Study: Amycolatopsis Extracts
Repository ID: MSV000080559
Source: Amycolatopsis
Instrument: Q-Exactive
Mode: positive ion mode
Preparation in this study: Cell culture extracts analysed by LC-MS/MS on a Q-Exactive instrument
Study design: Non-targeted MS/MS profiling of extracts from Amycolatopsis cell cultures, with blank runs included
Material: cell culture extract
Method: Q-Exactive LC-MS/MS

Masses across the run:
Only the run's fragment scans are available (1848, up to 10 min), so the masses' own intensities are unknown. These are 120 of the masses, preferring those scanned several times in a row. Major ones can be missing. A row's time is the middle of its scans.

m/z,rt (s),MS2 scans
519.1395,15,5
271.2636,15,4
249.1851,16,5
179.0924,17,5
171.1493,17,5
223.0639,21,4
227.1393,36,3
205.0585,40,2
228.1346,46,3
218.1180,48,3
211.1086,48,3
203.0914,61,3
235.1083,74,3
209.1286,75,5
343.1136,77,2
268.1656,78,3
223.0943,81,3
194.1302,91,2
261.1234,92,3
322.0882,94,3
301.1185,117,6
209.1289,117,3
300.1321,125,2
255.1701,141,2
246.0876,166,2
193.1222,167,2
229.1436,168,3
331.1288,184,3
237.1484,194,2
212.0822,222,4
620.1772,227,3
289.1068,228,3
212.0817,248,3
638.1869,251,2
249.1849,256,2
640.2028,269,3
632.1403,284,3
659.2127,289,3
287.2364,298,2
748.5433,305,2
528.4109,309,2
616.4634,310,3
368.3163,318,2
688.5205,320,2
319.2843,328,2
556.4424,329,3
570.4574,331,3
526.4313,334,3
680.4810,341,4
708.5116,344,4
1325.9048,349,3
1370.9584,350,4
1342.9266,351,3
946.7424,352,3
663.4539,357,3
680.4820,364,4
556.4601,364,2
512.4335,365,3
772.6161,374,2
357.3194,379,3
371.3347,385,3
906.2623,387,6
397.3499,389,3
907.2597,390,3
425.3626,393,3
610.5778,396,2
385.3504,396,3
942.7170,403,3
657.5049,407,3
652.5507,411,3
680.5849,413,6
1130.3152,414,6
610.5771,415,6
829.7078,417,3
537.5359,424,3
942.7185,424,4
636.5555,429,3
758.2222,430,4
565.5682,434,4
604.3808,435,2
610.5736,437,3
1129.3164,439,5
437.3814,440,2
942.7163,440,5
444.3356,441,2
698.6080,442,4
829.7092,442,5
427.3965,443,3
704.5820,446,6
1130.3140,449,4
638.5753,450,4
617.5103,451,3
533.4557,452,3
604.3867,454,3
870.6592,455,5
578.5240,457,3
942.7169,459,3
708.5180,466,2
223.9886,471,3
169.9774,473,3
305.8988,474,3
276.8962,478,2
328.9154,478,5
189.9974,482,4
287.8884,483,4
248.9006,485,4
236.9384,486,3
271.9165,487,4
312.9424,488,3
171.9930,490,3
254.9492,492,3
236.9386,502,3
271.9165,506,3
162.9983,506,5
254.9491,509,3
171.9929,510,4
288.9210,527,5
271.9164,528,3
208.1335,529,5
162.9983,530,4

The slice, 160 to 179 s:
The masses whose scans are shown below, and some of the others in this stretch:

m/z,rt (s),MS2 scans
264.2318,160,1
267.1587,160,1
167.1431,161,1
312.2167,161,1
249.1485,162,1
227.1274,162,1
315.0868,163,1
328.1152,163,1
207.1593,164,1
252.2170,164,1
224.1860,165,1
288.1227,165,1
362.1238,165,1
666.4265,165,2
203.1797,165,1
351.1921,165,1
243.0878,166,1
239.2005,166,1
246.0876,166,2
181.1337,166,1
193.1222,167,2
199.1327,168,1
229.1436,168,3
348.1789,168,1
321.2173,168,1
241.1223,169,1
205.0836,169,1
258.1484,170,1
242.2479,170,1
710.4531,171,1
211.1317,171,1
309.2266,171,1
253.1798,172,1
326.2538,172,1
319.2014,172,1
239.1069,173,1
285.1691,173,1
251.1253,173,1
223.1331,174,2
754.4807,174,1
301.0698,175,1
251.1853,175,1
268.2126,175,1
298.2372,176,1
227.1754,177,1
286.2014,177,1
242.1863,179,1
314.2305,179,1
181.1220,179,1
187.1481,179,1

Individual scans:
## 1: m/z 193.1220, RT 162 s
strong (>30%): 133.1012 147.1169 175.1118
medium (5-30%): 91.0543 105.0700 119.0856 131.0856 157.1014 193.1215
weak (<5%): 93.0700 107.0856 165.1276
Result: The ion is C12H17O2+. (p = 0.92).
Peak assignments: 91.0543 = C7H7+; 93.0700 = C7H9+; 105.0700 = C8H9+; 107.0856 = C8H11+; 119.0856 = C9H11+; 131.0856 = C10H11+; 133.1012 = C10H13+; 147.1169 = C11H15+; 157.1014 = C12H13+; 165.1276 = C11H17O+; 175.1118 = C12H15O+; 193.1215 = C12H17O2+ precursor

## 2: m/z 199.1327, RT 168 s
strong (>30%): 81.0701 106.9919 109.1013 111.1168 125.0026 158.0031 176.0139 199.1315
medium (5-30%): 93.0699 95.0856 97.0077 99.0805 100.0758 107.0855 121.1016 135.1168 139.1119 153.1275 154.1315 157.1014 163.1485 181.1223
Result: Mass differences fit H2O to 181.1223, C2H4O2 to 139.1119, CH2O2 + H2O to 135.1168. By mass alone: 135.1168 C10H15+, 121.1016 C9H13+, 111.1168 C8H15+, 109.1013 C8H13+, 107.0855 C8H11+, 95.0856 C7H11+, 93.0699 C7H9+, 81.0701 C6H9+.

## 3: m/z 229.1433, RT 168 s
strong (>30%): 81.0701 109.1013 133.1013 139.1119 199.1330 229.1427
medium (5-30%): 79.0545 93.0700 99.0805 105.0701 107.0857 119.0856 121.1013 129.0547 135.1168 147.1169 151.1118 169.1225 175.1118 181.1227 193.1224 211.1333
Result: Ion C12H21O4+, likely [M+H]+ of C12H20O4; structure open. (p = 0.84).
Peak assignments: 79.0545 = C6H7+; 81.0701 = C6H9+; 93.0700 = C7H9+; 99.0805 = C6H11O+; 105.0701 = C8H9+; 107.0857 = C8H11+; 109.1013 = C8H13+; 119.0856 = C9H11+; 121.1013 = C9H13+; 129.0547 = C6H9O3+; 133.1013 = C10H13+; 135.1168 = C10H15+; 139.1119 = C9H15O+; 147.1169 = C11H15+; 151.1118 = C10H15O+; 169.1225 = C10H17O2+; 175.1118 = C12H15O+; 181.1227 = C11H17O2+; 193.1224 = C12H17O2+; 199.1330 = C11H19O3+; 211.1333 = C12H19O3+; 229.1427 = C12H21O4+ precursor

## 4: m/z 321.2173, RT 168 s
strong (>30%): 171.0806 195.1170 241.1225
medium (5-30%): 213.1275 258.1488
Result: Best ion formula, uncertain: C18H29N2O3+. (p = 0.51).
Peak assignments: 171.0806 = C12H11O+; 195.1170 = C15H15+; 213.1275 = C15H17O+; 258.1488 = C16H20NO2+

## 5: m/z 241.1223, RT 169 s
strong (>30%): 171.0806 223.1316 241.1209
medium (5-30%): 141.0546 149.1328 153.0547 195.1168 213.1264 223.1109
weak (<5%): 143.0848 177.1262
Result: Ion C16H17O2+, likely [M+H]+ of C16H16O2; structure open. (p = 0.83).
Peak assignments: 143.0848 = C11H11+; 171.0806 = C12H11O+; 195.1168 = C15H15+; 213.1264 = C15H17O+; 223.1109 = C16H15O+; 241.1209 = C16H17O2+ precursor

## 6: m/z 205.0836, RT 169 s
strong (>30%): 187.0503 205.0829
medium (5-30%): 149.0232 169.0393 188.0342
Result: The ion is C10H14NaO3+. This ion alone may not settle the call. Much of the strong signal is not assigned to this ion.

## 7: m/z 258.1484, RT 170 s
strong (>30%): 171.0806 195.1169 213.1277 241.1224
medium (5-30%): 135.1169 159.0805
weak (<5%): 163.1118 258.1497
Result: Appears at about the same time as scan 5, and together they fit one molecule, C16H16O2, as [M+H]+ there and [M+NH4]+ here. So this ion is probably C16H20NO2+.
Peak assignments: 135.1169 = C10H15+; 159.0805 = C11H11O+; 163.1118 = C11H15O+; 171.0806 = C12H11O+; 195.1169 = C15H15+; 213.1277 = C15H17O+; 241.1224 = C16H17O2+; 258.1497 = C16H20NO2+ precursor

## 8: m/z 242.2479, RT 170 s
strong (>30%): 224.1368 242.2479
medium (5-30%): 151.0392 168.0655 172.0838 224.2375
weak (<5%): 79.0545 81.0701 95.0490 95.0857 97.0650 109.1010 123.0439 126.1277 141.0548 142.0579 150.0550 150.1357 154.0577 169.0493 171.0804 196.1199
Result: Best ion formula, uncertain: C15H32NO+.

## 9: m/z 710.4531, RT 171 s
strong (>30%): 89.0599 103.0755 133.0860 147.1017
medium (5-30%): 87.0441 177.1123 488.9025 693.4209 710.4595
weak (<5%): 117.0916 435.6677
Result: Tentatively COCCOCCOCCOCCOCCOCCOCCOCCOCCOCCOCCOCCOCCOCCOCCO (C31H64O16, [M+NH4]+). (p = 0.62).
Peak assignments: 87.0441 = C4H7O2+; 89.0599 = C4H9O2+; 103.0755 = C5H11O2+; 117.0916 = C6H13O2+; 133.0860 = C6H13O3+; 147.1017 = C7H15O3+; 177.1123 = C8H17O4+; 710.4595 = C31H68NO16+ precursor
Structure candidates for C31H64O16 [M+NH4]+, most likely first: COCCOCCOCCOCCOCCOCCOCCOCCOCCOCCOCCOCCOCCOCCOCCO 0.62; other 0.38

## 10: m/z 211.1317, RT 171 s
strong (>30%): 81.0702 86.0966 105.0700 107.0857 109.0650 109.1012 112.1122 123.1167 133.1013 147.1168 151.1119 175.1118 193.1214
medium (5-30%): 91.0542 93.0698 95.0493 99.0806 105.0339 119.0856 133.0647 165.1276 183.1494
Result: Elutes with scan 3, and the two masses fit one molecule, C12H20O4, as [M+H]+ there and [M+H-H2O]+ here. From this scan alone: Mass differences fit H2O to 193.1214, CH2O2 + H2O to 147.1168. By mass alone: 147.1168 C11H15+, 133.1013 C10H13+, 123.1167 C9H15+, 119.0856 C9H11+, 109.1012 C8H13+, 107.0857 C8H11+, 105.0700 C8H9+, 93.0698 C7H9+, 91.0542 C7H7+, 86.0966 C5H12N+, 81.0702 C6H9+. Often a marker: 91.0542 (benzyl or tropylium), 86.0966 (leucine or isoleucine immonium); isomers are possible.

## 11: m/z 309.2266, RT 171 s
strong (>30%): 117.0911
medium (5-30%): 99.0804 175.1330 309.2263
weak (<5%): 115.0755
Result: [M+H]+ of C15H32O6; a weak lead is PPG (5), CC(O)COC(C)COC(C)COC(C)COC(C)CO or something close to it. (p = 0.51). Likely class: Organooxygen compounds.
Peak assignments: 99.0804 = C6H11O+; 115.0755 = C6H11O2+; 117.0911 = C6H13O2+; 175.1330 = C9H19O3+; 309.2263 = C15H33O6+ precursor
Structure candidates for C15H32O6 [M+H]+, most likely first: PPG (5), CC(O)COC(C)COC(C)COC(C)COC(C)CO 0.20; OCCCOCCCOCCCOCCCOCCCO 0.10; CC(O)COCC(C)OC(C)COCC(C)OC(C)CO 0.08; CC(O)COC(C)COCC(C)OCC(C)OCC(C)O 0.05; CC(O)COCC(C)OCC(C)OCC(C)OCC(C)O (in silico) 0.03; other 0.54

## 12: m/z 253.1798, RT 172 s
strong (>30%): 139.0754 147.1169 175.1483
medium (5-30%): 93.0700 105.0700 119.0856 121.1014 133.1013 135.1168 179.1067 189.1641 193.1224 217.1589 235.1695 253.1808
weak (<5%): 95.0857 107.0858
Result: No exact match. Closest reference: b-Caryophyllene oxide, C=C1CCC2OC2(C)CCC2C1CC2(C)C ([M+H]+ 221.1900), shifted by +31.9898 (+O2). That gives C15H24O3 ([M+H]+). The scaffold is a hypothesis.
Peak assignments: 93.0700 = C7H9+; 95.0857 = C7H11+; 105.0700 = C8H9+; 107.0858 = C8H11+; 119.0856 = C9H11+; 121.1014 = C9H13+; 133.1013 = C10H13+; 135.1168 = C10H15+; 139.0754 = C8H11O2+; 147.1169 = C11H15+; 175.1483 = C13H19+; 179.1067 = C11H15O2+; 193.1224 = C12H17O2+; 235.1695 = C15H23O2+; 253.1808 = C15H25O3+ precursor

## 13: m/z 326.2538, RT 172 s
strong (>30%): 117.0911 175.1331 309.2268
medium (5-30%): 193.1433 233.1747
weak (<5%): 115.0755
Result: Comes out with scan 11, and together they fit one molecule, C15H32O6, as [M+H]+ there and [M+NH4]+ here. [M+NH4]+ of C15H32O6; a weak lead is PPG (5), CC(O)COC(C)COC(C)COC(C)COC(C)CO or something close to it. (p = 0.57).
Peak assignments: 115.0755 = C6H11O2+; 117.0911 = C6H13O2+; 175.1331 = C9H19O3+; 193.1433 = C9H21O4+; 233.1747 = C12H25O4+; 309.2268 = C15H33O6+
Structure candidates for C15H32O6 [M+NH4]+, most likely first: PPG (5), CC(O)COC(C)COC(C)COC(C)COC(C)CO 0.33; OCCCOCCCOCCCOCCCOCCCO 0.22; CC(O)COCC(C)OCC(C)OCC(C)OCC(C)O (in silico) 0.06; CC(O)COC(C)COCC(C)OCC(C)OCC(C)O 0.04; CC(O)COCC(C)OC(C)COCC(C)OC(C)CO 0.03; other 0.32

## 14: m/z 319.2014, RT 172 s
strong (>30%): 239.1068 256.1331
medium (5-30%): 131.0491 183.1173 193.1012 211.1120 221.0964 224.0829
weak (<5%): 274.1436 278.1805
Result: Best ion formula, uncertain: C18H27N2O3+. Much of the strong signal is not assigned to this ion.

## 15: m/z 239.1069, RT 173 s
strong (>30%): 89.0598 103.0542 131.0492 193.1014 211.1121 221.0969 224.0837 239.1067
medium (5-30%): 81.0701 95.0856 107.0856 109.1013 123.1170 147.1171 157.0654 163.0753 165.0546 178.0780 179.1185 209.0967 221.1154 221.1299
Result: The ion is C16H15O2+. (p = 1.00).
Peak assignments: 81.0701 = C6H9+; 103.0542 = C8H7+; 107.0856 = C8H11+; 131.0492 = C9H7O+; 157.0654 = C11H9O+; 163.0753 = C10H11O2+; 178.0780 = C14H10+•; 193.1014 = C15H13+; 209.0967 = C15H13O+; 211.1121 = C15H15O+; 221.0969 = C16H13O+; 224.0837 = C15H12O2+•; 239.1067 = C16H15O2+ precursor

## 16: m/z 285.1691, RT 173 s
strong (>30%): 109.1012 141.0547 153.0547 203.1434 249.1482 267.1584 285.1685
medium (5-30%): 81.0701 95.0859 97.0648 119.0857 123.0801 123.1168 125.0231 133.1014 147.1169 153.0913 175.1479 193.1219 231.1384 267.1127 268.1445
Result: The ion is C15H25O5+. (p = 0.99).
Peak assignments: 81.0701 = C6H9+; 95.0859 = C7H11+; 97.0648 = C6H9O+; 109.1012 = C8H13+; 119.0857 = C9H11+; 123.0801 = C8H11O+; 123.1168 = C9H15+; 125.0231 = C6H5O3+; 133.1014 = C10H13+; 141.0547 = C7H9O3+; 147.1169 = C11H15+; 153.0547 = C8H9O3+; 153.0913 = C9H13O2+; 175.1479 = C13H19+; 193.1219 = C12H17O2+; 203.1434 = C14H19O+; 231.1384 = C15H19O2+; 249.1482 = C15H21O3+; 267.1584 = C15H23O4+; 285.1685 = C15H25O5+ precursor

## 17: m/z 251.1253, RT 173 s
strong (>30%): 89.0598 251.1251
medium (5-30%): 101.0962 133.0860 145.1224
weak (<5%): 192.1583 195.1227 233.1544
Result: Ion C12H20NaO4+, likely [M+Na]+ of C12H20O4; structure open. This ion alone may not settle the call. (p = 0.76).
Peak assignments: 89.0598 = C4H9O2+; 101.0962 = C6H13O+; 133.0860 = C6H13O3+; 145.1224 = C8H17O2+; 251.1251 = C12H20NaO4+ precursor

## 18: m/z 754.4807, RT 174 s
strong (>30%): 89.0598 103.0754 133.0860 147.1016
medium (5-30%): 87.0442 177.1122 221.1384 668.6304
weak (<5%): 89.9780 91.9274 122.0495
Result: Ion C33H72NO17+, likely [M+NH4]+ of C33H68O17; structure open. (p = 0.93).
Peak assignments: 87.0442 = C4H7O2+; 89.0598 = C4H9O2+; 103.0754 = C5H11O2+; 133.0860 = C6H13O3+; 147.1016 = C7H15O3+; 177.1122 = C8H17O4+; 221.1384 = C10H21O5+
Structure candidates for C33H68O17 [M+NH4]+, most likely first: COCCOCCOCCOCCOCCOCCOCCOCCOCCOCCOCCOCCOCCOCCOCCOCCO 0.48; other 0.52

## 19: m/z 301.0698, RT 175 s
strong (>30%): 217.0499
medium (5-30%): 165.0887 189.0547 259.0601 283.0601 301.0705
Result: The ion is C16H13O6+. (p = 1.00).
Peak assignments: 189.0547 = C11H9O3+; 217.0499 = C12H9O4+; 259.0601 = C14H11O5+; 283.0601 = C16H11O5+; 301.0705 = C16H13O6+ precursor

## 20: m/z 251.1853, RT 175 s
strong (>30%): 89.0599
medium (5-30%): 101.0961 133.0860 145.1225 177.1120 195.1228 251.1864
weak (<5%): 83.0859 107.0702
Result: Putatively Tetraethyleneglycol monobutyl ether (C12H26O5, [M+H]+): CCCCOCCOCCOCCOCCO Regioisomers cannot be ruled out by MS2.
Peak assignments: 83.0859 = C6H11+; 89.0599 = C4H9O2+; 101.0961 = C6H13O+; 107.0702 = C4H11O3+; 133.0860 = C6H13O3+; 145.1225 = C8H17O2+; 177.1120 = C8H17O4+; 195.1228 = C8H19O5+; 251.1864 = C12H27O5+ precursor

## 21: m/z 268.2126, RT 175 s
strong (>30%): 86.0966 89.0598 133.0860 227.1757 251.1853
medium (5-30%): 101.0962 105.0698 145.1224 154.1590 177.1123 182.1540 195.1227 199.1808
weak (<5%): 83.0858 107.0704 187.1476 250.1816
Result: Elutes with scan 20, and together they fit one molecule, C12H26O5, as [M+H]+ there and [M+NH4]+ here. The ion is then C12H30NO5+.
Peak assignments: 83.0858 = C6H11+; 89.0598 = C4H9O2+; 101.0962 = C6H13O+; 105.0698 = C8H9+; 107.0704 = C4H11O3+; 133.0860 = C6H13O3+; 145.1224 = C8H17O2+; 154.1590 = C10H20N+; 182.1540 = C11H20NO+; 195.1227 = C8H19O5+; 251.1853 = C12H27O5+

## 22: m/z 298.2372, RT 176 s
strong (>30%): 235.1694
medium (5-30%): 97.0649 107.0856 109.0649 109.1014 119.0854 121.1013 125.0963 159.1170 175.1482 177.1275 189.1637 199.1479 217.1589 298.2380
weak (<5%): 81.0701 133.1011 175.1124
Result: Ion C17H32NO3+, likely [M+NH4]+ of C17H28O3; structure open. (p = 0.95).
Peak assignments: 81.0701 = C6H9+; 97.0649 = C6H9O+; 107.0856 = C8H11+; 109.0649 = C7H9O+; 109.1014 = C8H13+; 119.0854 = C9H11+; 121.1013 = C9H13+; 125.0963 = C8H13O+; 133.1011 = C10H13+; 159.1170 = C12H15+; 189.1637 = C14H21+; 199.1479 = C15H19+; 217.1589 = C15H21O+; 235.1694 = C15H23O2+; 298.2380 = C17H32NO3+ precursor

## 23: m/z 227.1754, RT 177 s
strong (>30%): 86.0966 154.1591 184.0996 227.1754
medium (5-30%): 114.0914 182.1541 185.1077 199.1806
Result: Ion C12H23N2O2+, likely [M+H]+ of C12H22N2O2; structure open. (p = 0.97). Likely class: Carboxylic acids and derivatives.
Peak assignments: 86.0966 = C5H12N+; 114.0914 = C6H12NO+; 154.1591 = C10H20N+; 182.1541 = C11H20NO+; 199.1806 = C11H23N2O+; 227.1754 = C12H23N2O2+ precursor
Structure candidates, most likely first: Cyclo(L-leucyl-leucyl), CC(C)CC1NC(=O)C(CC(C)C)NC1=O as [M+H]+ 0.45; Cyclo-(Leu-Ile), CCC(C)C1N=C(O)C(CC(C)C)N=C1O as [M+H]+ 0.08; cyclo(L-isoleucyl-isoleucyl), CCC(C)C1NC(=O)C(C(C)CC)NC1=O as [M+H]+ 0.05; Leucylleucine, CC(C)CC(N)C(=O)NC(CC(C)C)C(=O)O as [M+H-H2O]+ 0.04; other 0.38

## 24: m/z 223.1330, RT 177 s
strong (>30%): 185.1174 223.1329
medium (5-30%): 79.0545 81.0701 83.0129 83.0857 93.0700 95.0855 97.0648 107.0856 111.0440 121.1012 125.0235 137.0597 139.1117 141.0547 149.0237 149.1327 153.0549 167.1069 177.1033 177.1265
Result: The ion is C13H19O3+. (p = 1.00).
Peak assignments: 79.0545 = C6H7+; 81.0701 = C6H9+; 83.0129 = C4H3O2+; 83.0857 = C6H11+; 93.0700 = C7H9+; 95.0855 = C7H11+; 97.0648 = C6H9O+; 107.0856 = C8H11+; 111.0440 = C6H7O2+; 121.1012 = C9H13+; 125.0235 = C6H5O3+; 137.0597 = C8H9O2+; 139.1117 = C9H15O+; 141.0547 = C7H9O3+; 149.1327 = C11H17+; 153.0549 = C8H9O3+; 167.1069 = C10H15O2+; 177.1265 = C12H17O+; 185.1174 = C10H17O3+; 223.1329 = C13H19O3+ precursor

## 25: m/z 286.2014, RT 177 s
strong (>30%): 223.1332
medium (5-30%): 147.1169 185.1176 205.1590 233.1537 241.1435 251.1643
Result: The ion is C15H28NO4+. (p = 0.97).
Peak assignments: 147.1169 = C11H15+; 185.1176 = C10H17O3+; 205.1590 = C14H21O+; 223.1332 = C13H19O3+; 233.1537 = C15H21O2+; 241.1435 = C13H21O4+; 251.1643 = C15H23O3+

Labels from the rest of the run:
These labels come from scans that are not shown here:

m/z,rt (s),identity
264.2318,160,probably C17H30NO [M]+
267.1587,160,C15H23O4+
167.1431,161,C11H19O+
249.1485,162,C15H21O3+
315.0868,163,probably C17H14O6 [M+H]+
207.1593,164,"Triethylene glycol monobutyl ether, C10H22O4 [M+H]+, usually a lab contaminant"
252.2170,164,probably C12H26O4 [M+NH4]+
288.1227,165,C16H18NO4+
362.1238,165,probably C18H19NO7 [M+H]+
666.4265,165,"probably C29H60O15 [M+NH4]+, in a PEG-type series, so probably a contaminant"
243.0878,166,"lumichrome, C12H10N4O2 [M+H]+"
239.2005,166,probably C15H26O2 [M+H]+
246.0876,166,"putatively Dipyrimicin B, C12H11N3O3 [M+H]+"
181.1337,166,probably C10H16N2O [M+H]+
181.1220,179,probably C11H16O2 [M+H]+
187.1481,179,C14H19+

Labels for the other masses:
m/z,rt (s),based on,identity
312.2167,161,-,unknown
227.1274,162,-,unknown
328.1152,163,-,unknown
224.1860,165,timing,"probably [M+NH4]+ of the molecule that gives 207.1593 (Triethylene glycol monobutyl ether), usually a lab contaminant"
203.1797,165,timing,probably [M+H-2H2O]+ of the molecule that gives 239.2005 (C15H26O2)
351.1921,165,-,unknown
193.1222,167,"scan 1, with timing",probably [M+H-2H2O]+ of the molecule that gives 229.1436 (C12H20O4)
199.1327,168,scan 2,unknown
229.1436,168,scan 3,probably C12H20O4 [M+H]+
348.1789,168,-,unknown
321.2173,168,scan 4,tentatively C18H29N2O3+
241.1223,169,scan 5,probably C16H16O2 [M+H]+
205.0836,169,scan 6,probably C10H14NaO3+ (the spectrum may be mixed)
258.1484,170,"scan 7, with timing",probably [M+NH4]+ of the molecule that gives 241.1223 (C16H16O2)
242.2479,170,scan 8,tentatively C15H32NO+
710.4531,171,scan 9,"tentatively COCCOCCOCCOCCOCCOCCOCCOCCOCCOCCOCCOCCOCCOCCOCCO, C31H64O16 [M+NH4]+, usually a lab contaminant"
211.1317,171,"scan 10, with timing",probably [M+H-H2O]+ of the molecule that gives 229.1436 (C12H20O4)
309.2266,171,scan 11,"tentatively PPG (5) or an isomer, C15H32O6 [M+H]+, usually a lab contaminant"
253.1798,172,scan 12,probably C15H24O3 [M+H]+
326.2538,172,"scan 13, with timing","probably [M+NH4]+ of the molecule that gives 309.2266 (tentatively PPG (5) or an isomer), usually a lab contaminant"
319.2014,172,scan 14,tentatively C18H27N2O3+ (the spectrum may be mixed)
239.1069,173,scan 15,C16H15O2+
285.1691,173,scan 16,C15H25O5+
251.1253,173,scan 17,probably C12H20O4 [M+Na]+
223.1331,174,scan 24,C13H19O3+
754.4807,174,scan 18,"probably C33H68O17 [M+NH4]+, in a PEG-type series, so probably a contaminant"
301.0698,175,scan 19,C16H13O6+
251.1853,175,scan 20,"putatively Tetraethyleneglycol monobutyl ether, C12H26O5 [M+H]+, usually a lab contaminant"
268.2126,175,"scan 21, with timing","probably [M+NH4]+ of the molecule that gives 251.1853 (putatively Tetraethyleneglycol monobutyl ether), usually a lab contaminant"
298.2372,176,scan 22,probably C17H28O3 [M+NH4]+
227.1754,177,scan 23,probably C12H22N2O2 [M+H]+
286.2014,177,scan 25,C15H28NO4+
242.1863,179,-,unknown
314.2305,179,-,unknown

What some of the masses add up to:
- At 164 s, 2 masses probably come from one molecule, Triethylene glycol monobutyl ether (C10H22O4), usually a lab contaminant: 207.1593 [M+H]+ and 224.1860 [M+NH4]+.
- At 166 s, 2 masses probably come from one molecule, C15H26O2: 239.2005 [M+H]+ and 203.1797 [M+H-2H2O]+.
- At 168 s, 3 masses probably come from one molecule, C12H20O4: 229.1436 [M+H]+, 211.1317 [M+H-H2O]+ and 193.1222 [M+H-2H2O]+.
- At 169 s, 2 masses probably come from one molecule, C16H16O2: 241.1223 [M+H]+ and 258.1484 [M+NH4]+.
- At 171 s, 2 masses probably come from one molecule, tentatively PPG (5) or an isomer (C15H32O6), usually a lab contaminant: 309.2266 [M+H]+ and 326.2538 [M+NH4]+.
- At 175 s, 2 masses probably come from one molecule, putatively Tetraethyleneglycol monobutyl ether (C12H26O5), usually a lab contaminant: 251.1853 [M+H]+ and 268.2126 [M+NH4]+.